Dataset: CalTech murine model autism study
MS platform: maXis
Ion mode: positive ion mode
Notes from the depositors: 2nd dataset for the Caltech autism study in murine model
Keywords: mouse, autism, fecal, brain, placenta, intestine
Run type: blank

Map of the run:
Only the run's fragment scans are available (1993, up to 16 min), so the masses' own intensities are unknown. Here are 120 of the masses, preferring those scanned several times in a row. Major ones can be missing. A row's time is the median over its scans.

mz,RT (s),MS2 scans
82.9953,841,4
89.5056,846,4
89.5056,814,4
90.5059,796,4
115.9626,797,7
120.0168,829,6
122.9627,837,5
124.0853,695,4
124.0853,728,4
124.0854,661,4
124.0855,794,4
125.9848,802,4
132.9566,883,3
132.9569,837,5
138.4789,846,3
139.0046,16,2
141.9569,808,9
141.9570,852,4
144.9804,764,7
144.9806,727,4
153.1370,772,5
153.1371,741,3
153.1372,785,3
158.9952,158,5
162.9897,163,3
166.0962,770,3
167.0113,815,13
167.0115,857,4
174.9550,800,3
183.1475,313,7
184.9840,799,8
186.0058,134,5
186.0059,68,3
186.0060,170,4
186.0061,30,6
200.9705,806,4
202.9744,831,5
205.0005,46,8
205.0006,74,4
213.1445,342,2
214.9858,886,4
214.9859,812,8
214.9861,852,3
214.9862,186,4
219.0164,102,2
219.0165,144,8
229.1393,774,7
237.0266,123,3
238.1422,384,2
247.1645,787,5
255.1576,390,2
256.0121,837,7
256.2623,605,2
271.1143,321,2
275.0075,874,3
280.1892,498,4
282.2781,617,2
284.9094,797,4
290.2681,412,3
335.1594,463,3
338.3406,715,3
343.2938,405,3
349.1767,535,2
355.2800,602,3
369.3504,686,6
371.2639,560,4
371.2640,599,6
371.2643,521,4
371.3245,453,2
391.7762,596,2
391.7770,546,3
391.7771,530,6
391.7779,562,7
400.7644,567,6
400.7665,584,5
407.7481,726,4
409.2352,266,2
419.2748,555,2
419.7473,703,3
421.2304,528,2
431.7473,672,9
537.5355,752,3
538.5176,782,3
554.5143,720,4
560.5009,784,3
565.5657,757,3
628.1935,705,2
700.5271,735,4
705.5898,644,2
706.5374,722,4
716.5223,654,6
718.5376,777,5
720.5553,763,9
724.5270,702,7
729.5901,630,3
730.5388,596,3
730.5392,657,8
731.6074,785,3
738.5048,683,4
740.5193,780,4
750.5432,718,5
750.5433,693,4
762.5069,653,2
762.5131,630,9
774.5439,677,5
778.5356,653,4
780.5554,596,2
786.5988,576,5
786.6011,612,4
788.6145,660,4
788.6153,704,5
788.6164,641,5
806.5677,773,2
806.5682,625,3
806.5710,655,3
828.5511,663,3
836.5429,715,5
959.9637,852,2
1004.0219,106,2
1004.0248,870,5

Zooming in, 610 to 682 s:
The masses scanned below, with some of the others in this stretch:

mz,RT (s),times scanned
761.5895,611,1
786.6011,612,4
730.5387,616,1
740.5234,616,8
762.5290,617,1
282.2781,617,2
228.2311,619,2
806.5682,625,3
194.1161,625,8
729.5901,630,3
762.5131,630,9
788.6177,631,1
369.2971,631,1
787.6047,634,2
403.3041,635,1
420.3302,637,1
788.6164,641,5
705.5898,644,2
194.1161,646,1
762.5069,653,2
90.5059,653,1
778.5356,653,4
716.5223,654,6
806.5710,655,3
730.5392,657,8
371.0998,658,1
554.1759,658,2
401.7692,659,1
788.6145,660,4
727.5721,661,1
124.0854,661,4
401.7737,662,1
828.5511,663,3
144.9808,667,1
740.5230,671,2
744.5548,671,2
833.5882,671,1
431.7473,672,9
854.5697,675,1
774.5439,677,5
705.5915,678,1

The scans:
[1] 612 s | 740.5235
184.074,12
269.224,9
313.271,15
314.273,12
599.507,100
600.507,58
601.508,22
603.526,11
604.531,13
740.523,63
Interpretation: The ion is C41H75NO8P+. Likely class: Glycerophospholipids.
Annotated peaks: 740.523 C41H75NO8P+ precursor; 604.531 C38H70NO4+ (loss of C3H5O4P); 600.507 C35H71NO4P+ (loss of C6H4O4); 313.271 C19H37O3+; 269.224 C20H29+; 184.074 C5H15NO4P+

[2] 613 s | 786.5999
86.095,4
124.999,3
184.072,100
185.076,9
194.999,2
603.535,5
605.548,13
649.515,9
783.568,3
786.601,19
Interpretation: Level 3: PC 36:2 | C44H84NO8P | [M+H]+.
Annotated peaks: 786.601 C44H85NO8P+ precursor; 605.548 C39H73O4+ (loss of C5H12NO4P); 603.535 C39H71O4+ (loss of C5H14NO4P); 184.072 C5H15NO4P+

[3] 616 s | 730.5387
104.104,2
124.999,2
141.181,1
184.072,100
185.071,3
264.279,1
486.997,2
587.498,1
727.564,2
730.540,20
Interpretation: PC 32:2, C40H76NO8P, [M+H]+; phosphatidylcholine by its class-specific fragments. Only the total of carbons and double bonds is known.
Annotated peaks: 730.540 C40H77NO8P+ precursor; 184.072 C5H15NO4P+

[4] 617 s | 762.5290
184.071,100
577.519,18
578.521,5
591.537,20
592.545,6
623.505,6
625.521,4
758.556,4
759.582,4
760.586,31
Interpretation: The ion is C40H77NO10P+. Likely class: Glycerophospholipids.
Annotated peaks: 591.537 C38H71O4+ (loss of C2H6NO6P); 577.519 C37H69O4+ (loss of C3H8NO6P)

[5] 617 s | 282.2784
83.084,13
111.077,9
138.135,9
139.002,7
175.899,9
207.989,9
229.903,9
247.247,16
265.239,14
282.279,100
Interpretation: Likely formula C18H35NO ([M+H]+, ion C18H36NO+).

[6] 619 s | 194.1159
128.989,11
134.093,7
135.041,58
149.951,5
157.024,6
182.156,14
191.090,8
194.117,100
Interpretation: Ion formula probably C11H16NO2+. A better scan would help confirm this.

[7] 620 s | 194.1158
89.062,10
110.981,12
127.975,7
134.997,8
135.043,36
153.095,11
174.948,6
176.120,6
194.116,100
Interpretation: Ion formula probably C11H16NO2+. A better scan would help confirm this.

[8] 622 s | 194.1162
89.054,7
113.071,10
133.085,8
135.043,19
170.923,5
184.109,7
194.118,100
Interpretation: Ion formula probably C11H16NO2+. A better scan would help confirm this.

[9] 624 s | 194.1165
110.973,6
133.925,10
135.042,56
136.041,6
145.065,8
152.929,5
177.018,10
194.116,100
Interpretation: Ion formula probably C11H16NO2+. A better scan would help confirm this.

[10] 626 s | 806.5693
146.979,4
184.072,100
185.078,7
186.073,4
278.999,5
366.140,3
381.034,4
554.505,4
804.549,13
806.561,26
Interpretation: Likely formula C46H80NO8P ([M+H]+, ion C46H81NO8P+). Likely class: Glycerophospholipids.
Annotated peaks: 806.561 C46H81NO8P+ precursor; 184.072 C5H15NO4P+

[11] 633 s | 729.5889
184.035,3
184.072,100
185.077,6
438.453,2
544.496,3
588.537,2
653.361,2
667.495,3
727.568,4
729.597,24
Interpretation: SM 36:2;O2, C41H81N2O6P, [M+H]+; sphingomyelin by its class-specific fragments.
Annotated peaks: 729.597 C41H82N2O6P+ precursor; 184.072 C5H15NO4P+

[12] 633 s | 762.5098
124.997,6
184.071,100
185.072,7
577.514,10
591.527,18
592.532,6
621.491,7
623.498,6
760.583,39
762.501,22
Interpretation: Ion formula probably C41H74NNaO8P+. A better scan would help confirm this.

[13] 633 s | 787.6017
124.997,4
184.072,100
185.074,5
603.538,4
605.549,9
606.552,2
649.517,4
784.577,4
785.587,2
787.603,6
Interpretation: The ion is C44H85NO8P+. Likely class: Glycerophospholipids. What was isolated is the M+1 isotope of that ion.

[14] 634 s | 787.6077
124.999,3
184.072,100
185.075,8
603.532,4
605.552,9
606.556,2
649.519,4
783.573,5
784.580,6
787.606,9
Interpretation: Ion formula probably C44H85NO8P+. What was isolated is the M+1 isotope of that ion.

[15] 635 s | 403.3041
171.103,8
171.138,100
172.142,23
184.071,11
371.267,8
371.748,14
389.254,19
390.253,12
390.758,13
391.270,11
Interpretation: [M+H]+ of C22H42O6; a weak lead is Triethylene glycol bis(2-ethylhexanoate), CCCCC(CC)C(=O)OCCOCCOCCOC(=O)C(CC)CCCC or something close to it.
Chance of each structure for C22H42O6 [M+H]+: Triethylene glycol bis(2-ethylhexanoate), CCCCC(CC)C(=O)OCCOCCOCCOC(=O)C(CC)CCCC 0.14; other 0.86
Annotated peaks: 171.138 C10H19O2+

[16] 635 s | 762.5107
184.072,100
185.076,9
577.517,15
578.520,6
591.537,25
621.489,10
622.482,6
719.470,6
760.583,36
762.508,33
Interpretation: Ion formula probably C41H74NNaO8P+. A better scan would help confirm this.
Annotated peaks: 762.508 C41H74NNaO8P+ precursor; 591.537 C38H71O4+ (loss of C3H3NNaO4P)

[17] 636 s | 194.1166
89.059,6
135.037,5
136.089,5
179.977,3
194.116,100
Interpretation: Ion formula probably C11H16NO2+.

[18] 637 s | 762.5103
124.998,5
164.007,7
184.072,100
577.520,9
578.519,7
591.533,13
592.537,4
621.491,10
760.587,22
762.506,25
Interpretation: Ion formula probably C41H74NNaO8P+. A better scan would help confirm this.
Annotated peaks: 762.506 C41H74NNaO8P+ precursor; 577.520 C37H69O4+ (loss of C4H5NNaO4P)

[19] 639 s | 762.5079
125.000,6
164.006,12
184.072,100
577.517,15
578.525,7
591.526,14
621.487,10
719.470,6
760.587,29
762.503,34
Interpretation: Ion formula probably C41H74NNaO8P+. A better scan would help confirm this.

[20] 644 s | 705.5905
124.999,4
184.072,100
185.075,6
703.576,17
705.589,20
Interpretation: The ion is C39H82N2O6P+. Likely class: Sphingolipids.
Annotated peaks: 705.589 C39H82N2O6P+ precursor; 184.072 C5H15NO4P+

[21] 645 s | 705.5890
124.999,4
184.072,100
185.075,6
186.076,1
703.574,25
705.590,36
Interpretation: Fragments are those of a sphingomyelin. Mass fits SM 34:0;O2, C39H81N2O6P, as [M+H]+.
Annotated peaks: 705.590 C39H82N2O6P+ precursor; 184.072 C5H15NO4P+

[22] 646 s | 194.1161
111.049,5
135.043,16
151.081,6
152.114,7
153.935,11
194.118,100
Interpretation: Ion formula probably C11H16NO2+. A better scan would help confirm this.

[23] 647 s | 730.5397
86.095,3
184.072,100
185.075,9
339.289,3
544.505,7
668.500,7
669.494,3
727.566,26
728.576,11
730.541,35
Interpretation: Likely formula C40H76NO8P ([M+H]+, ion C40H77NO8P+). Likely class: Glycerophospholipids.
Annotated peaks: 730.541 C40H77NO8P+ precursor; 668.500 C38H71NO6P+ (loss of C2H6O2); 184.072 C5H15NO4P+

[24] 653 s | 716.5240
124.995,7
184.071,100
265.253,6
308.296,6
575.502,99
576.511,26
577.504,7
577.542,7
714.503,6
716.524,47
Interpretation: The ion is C39H75NO8P+. Likely class: Glycerophospholipids.
Annotated peaks: 716.524 C39H75NO8P+ precursor; 576.511 C33H71NO4P+ (loss of C6H4O4); 575.502 C37H67O4+ (loss of C2H8NO4P); 308.296 C20H38NO+; 265.253 C18H33O+

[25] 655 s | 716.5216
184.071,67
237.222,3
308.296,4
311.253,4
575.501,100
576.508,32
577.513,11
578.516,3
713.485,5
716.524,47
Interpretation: The ion is C39H75NO8P+. Likely class: Glycerophospholipids.
Annotated peaks: 716.524 C39H75NO8P+ precursor; 576.508 C33H71NO4P+ (loss of C6H4O4); 575.501 C37H67O4+ (loss of C2H8NO4P)

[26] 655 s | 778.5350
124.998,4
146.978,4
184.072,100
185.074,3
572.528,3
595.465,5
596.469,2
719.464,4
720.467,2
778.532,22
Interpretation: Lipid PC 36:6 (C44H76NO8P, [M+H]+); chains and positions are not fixed.
Annotated peaks: 778.532 C44H77NO8P+ precursor; 184.072 C5H15NO4P+

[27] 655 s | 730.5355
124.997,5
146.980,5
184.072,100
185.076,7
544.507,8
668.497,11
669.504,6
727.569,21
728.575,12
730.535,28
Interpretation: Likely formula C40H76NO8P ([M+H]+, ion C40H77NO8P+). Likely class: Glycerophospholipids.
Annotated peaks: 730.535 C40H77NO8P+ precursor; 668.497 C38H71NO6P+ (loss of C2H6O2); 544.507 C36H66NO2+ (loss of C4H11O6P); 184.072 C5H15NO4P+

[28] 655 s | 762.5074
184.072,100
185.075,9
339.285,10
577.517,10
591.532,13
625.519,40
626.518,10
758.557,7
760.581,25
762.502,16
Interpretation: The ion is C43H73NO8P+. Likely class: Glycerophospholipids. A better scan would help confirm this.
Annotated peaks: 762.502 C43H73NO8P+ precursor; 625.519 C41H69O4+ (loss of C2H4NO4P); 577.517 C37H69O4+ (loss of C6H4NO4P); 184.072 C5H15NO4P+

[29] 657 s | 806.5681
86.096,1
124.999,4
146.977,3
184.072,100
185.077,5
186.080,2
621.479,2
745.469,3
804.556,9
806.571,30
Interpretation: Likely formula C46H80NO8P ([M+H]+, ion C46H81NO8P+). Likely class: Glycerophospholipids.
Annotated peaks: 806.571 C46H81NO8P+ precursor; 184.072 C5H15NO4P+; 124.999 C2H6O4P+

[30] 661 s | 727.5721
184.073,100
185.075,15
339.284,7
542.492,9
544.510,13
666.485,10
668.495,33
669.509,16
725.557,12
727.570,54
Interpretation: Likely formula C41H79N2O6P ([M+H]+, ion C41H80N2O6P+). Likely class: Sphingolipids.
Annotated peaks: 727.570 C41H80N2O6P+ precursor; 668.495 C38H71NO6P+ (loss of C3H9N); 544.510 C36H66NO2+ (loss of C5H14NO4P); 542.492 C36H64NO2+; 184.073 C5H15NO4P+

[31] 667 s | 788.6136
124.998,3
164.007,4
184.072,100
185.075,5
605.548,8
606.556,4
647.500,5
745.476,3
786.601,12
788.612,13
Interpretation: Level 3: PC 36:1 | C44H86NO8P | [M+H]+.
Annotated peaks: 788.612 C44H87NO8P+ precursor; 647.500 C36H72O7P+ (loss of C8H15NO); 605.548 C39H73O4+ (loss of C5H14NO4P); 184.072 C5H15NO4P+

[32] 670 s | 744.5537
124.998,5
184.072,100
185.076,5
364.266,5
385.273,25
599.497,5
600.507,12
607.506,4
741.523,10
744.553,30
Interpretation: The ion is C41H79NO8P+. Likely class: Glycerophospholipids.
Annotated peaks: 744.553 C41H79NO8P+ precursor; 607.506 C34H72O6P+ (loss of C7H7NO2); 600.507 C35H71NO4P+ (loss of C6H8O4); 184.072 C5H15NO4P+

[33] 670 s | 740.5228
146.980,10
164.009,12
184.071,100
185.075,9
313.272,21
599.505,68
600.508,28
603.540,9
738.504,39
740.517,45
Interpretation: The ion is C41H75NO8P+. Likely class: Glycerophospholipids.
Annotated peaks: 740.517 C41H75NO8P+ precursor; 599.505 C39H67O4+ (loss of C2H8NO4P); 313.272 C19H37O3+

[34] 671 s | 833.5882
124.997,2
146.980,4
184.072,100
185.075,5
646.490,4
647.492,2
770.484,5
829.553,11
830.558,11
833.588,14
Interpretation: Probably PC 40:7, C48H82NO8P, as [M+H]+. What was isolated is the M+1 isotope of that ion.

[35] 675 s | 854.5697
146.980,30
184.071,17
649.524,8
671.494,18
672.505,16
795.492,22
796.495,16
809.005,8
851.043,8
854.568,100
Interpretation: Ion formula probably C50H81NO8P+.
Annotated peaks: 854.568 C50H81NO8P+ precursor; 796.495 C46H71NO8P+ (loss of C4H10); 795.492 C47H72O8P+ (loss of C3H9N); 672.505 C41H71NO4P+ (loss of C9H10O4)

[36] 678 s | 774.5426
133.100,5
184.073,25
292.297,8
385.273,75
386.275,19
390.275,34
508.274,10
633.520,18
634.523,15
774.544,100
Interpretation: The ion is C45H77NO7P+. Likely class: Glycerophospholipids.
Annotated peaks: 774.544 C45H77NO7P+ precursor; 292.297 C20H38N+; 184.073 C5H15NO4P+; 133.100 C10H13+

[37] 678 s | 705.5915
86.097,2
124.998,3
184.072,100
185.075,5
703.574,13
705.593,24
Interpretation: [M+H]+ of SM 34:0;O2, C39H81N2O6P (rule-based lipid annotation). Sum composition; the individual chains are not resolved.
Annotated peaks: 705.593 C39H82N2O6P+ precursor; 184.072 C5H15NO4P+

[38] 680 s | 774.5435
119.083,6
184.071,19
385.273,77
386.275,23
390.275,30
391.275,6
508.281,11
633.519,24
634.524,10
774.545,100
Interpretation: The ion is C45H77NO7P+. Likely class: Glycerophospholipids.
Annotated peaks: 774.545 C45H77NO7P+ precursor; 508.281 C27H43NO6P+; 390.275 C20H41NO4P+

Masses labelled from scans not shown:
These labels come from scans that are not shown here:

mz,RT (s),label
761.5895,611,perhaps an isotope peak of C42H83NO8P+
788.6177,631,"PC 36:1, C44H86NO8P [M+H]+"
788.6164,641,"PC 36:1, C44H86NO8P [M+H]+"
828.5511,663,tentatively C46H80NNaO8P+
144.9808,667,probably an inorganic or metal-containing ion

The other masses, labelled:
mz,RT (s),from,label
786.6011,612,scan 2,"PC 36:2, C44H84NO8P [M+H]+"
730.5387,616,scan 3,"PC 32:2, C40H76NO8P [M+H]+"
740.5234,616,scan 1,C41H75NO8P+
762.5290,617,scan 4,C40H77NO10P+
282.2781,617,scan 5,probably C18H35NO [M+H]+
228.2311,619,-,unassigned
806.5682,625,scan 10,probably C46H80NO8P [M+H]+
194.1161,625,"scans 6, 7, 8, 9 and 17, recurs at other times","tentatively C11H16NO2+ (perhaps background, or a peak's tail)"
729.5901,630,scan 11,"SM 36:2;O2, C41H81N2O6P [M+H]+"
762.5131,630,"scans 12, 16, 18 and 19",tentatively C41H74NNaO8P+
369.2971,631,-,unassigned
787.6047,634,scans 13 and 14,perhaps an isotope peak of C44H85NO8P+
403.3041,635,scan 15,"tentatively Triethylene glycol bis(2-ethylhexanoate) or an isomer, C22H42O6 [M+H]+, usually a lab contaminant"
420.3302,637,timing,"probably [M+NH4]+ of the molecule that gives 403.3041 (tentatively Triethylene glycol bis(2-ethylhexanoate) or an isomer), usually a lab contaminant"
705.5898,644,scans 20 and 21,"SM 34:0;O2, C39H81N2O6P [M+H]+"
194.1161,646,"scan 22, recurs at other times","tentatively C11H16NO2+ (perhaps background, or a peak's tail)"
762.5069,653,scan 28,probably C43H73NO8P+
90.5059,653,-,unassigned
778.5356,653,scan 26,"PC 36:6, C44H76NO8P [M+H]+"
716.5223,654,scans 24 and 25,C39H75NO8P+
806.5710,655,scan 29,probably C46H80NO8P [M+H]+
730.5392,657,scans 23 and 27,probably C40H76NO8P [M+H]+
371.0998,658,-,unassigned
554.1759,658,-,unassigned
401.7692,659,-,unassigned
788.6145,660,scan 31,"PC 36:1, C44H86NO8P [M+H]+"
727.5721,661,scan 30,probably C41H79N2O6P [M+H]+
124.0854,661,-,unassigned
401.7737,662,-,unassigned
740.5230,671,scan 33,C41H75NO8P+
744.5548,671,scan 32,C41H79NO8P+
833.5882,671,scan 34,perhaps an isotope peak of C48H83NO8P+
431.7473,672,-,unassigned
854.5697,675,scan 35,tentatively C50H81NO8P+
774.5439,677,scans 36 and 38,C45H77NO7P+
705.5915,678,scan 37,"SM 34:0;O2, C39H81N2O6P [M+H]+"

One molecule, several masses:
- At 635 s, 2 masses probably come from one molecule, tentatively Triethylene glycol bis(2-ethylhexanoate) or an isomer (C22H42O6), usually a lab contaminant: 403.3041 [M+H]+ and 420.3302 [M+NH4]+.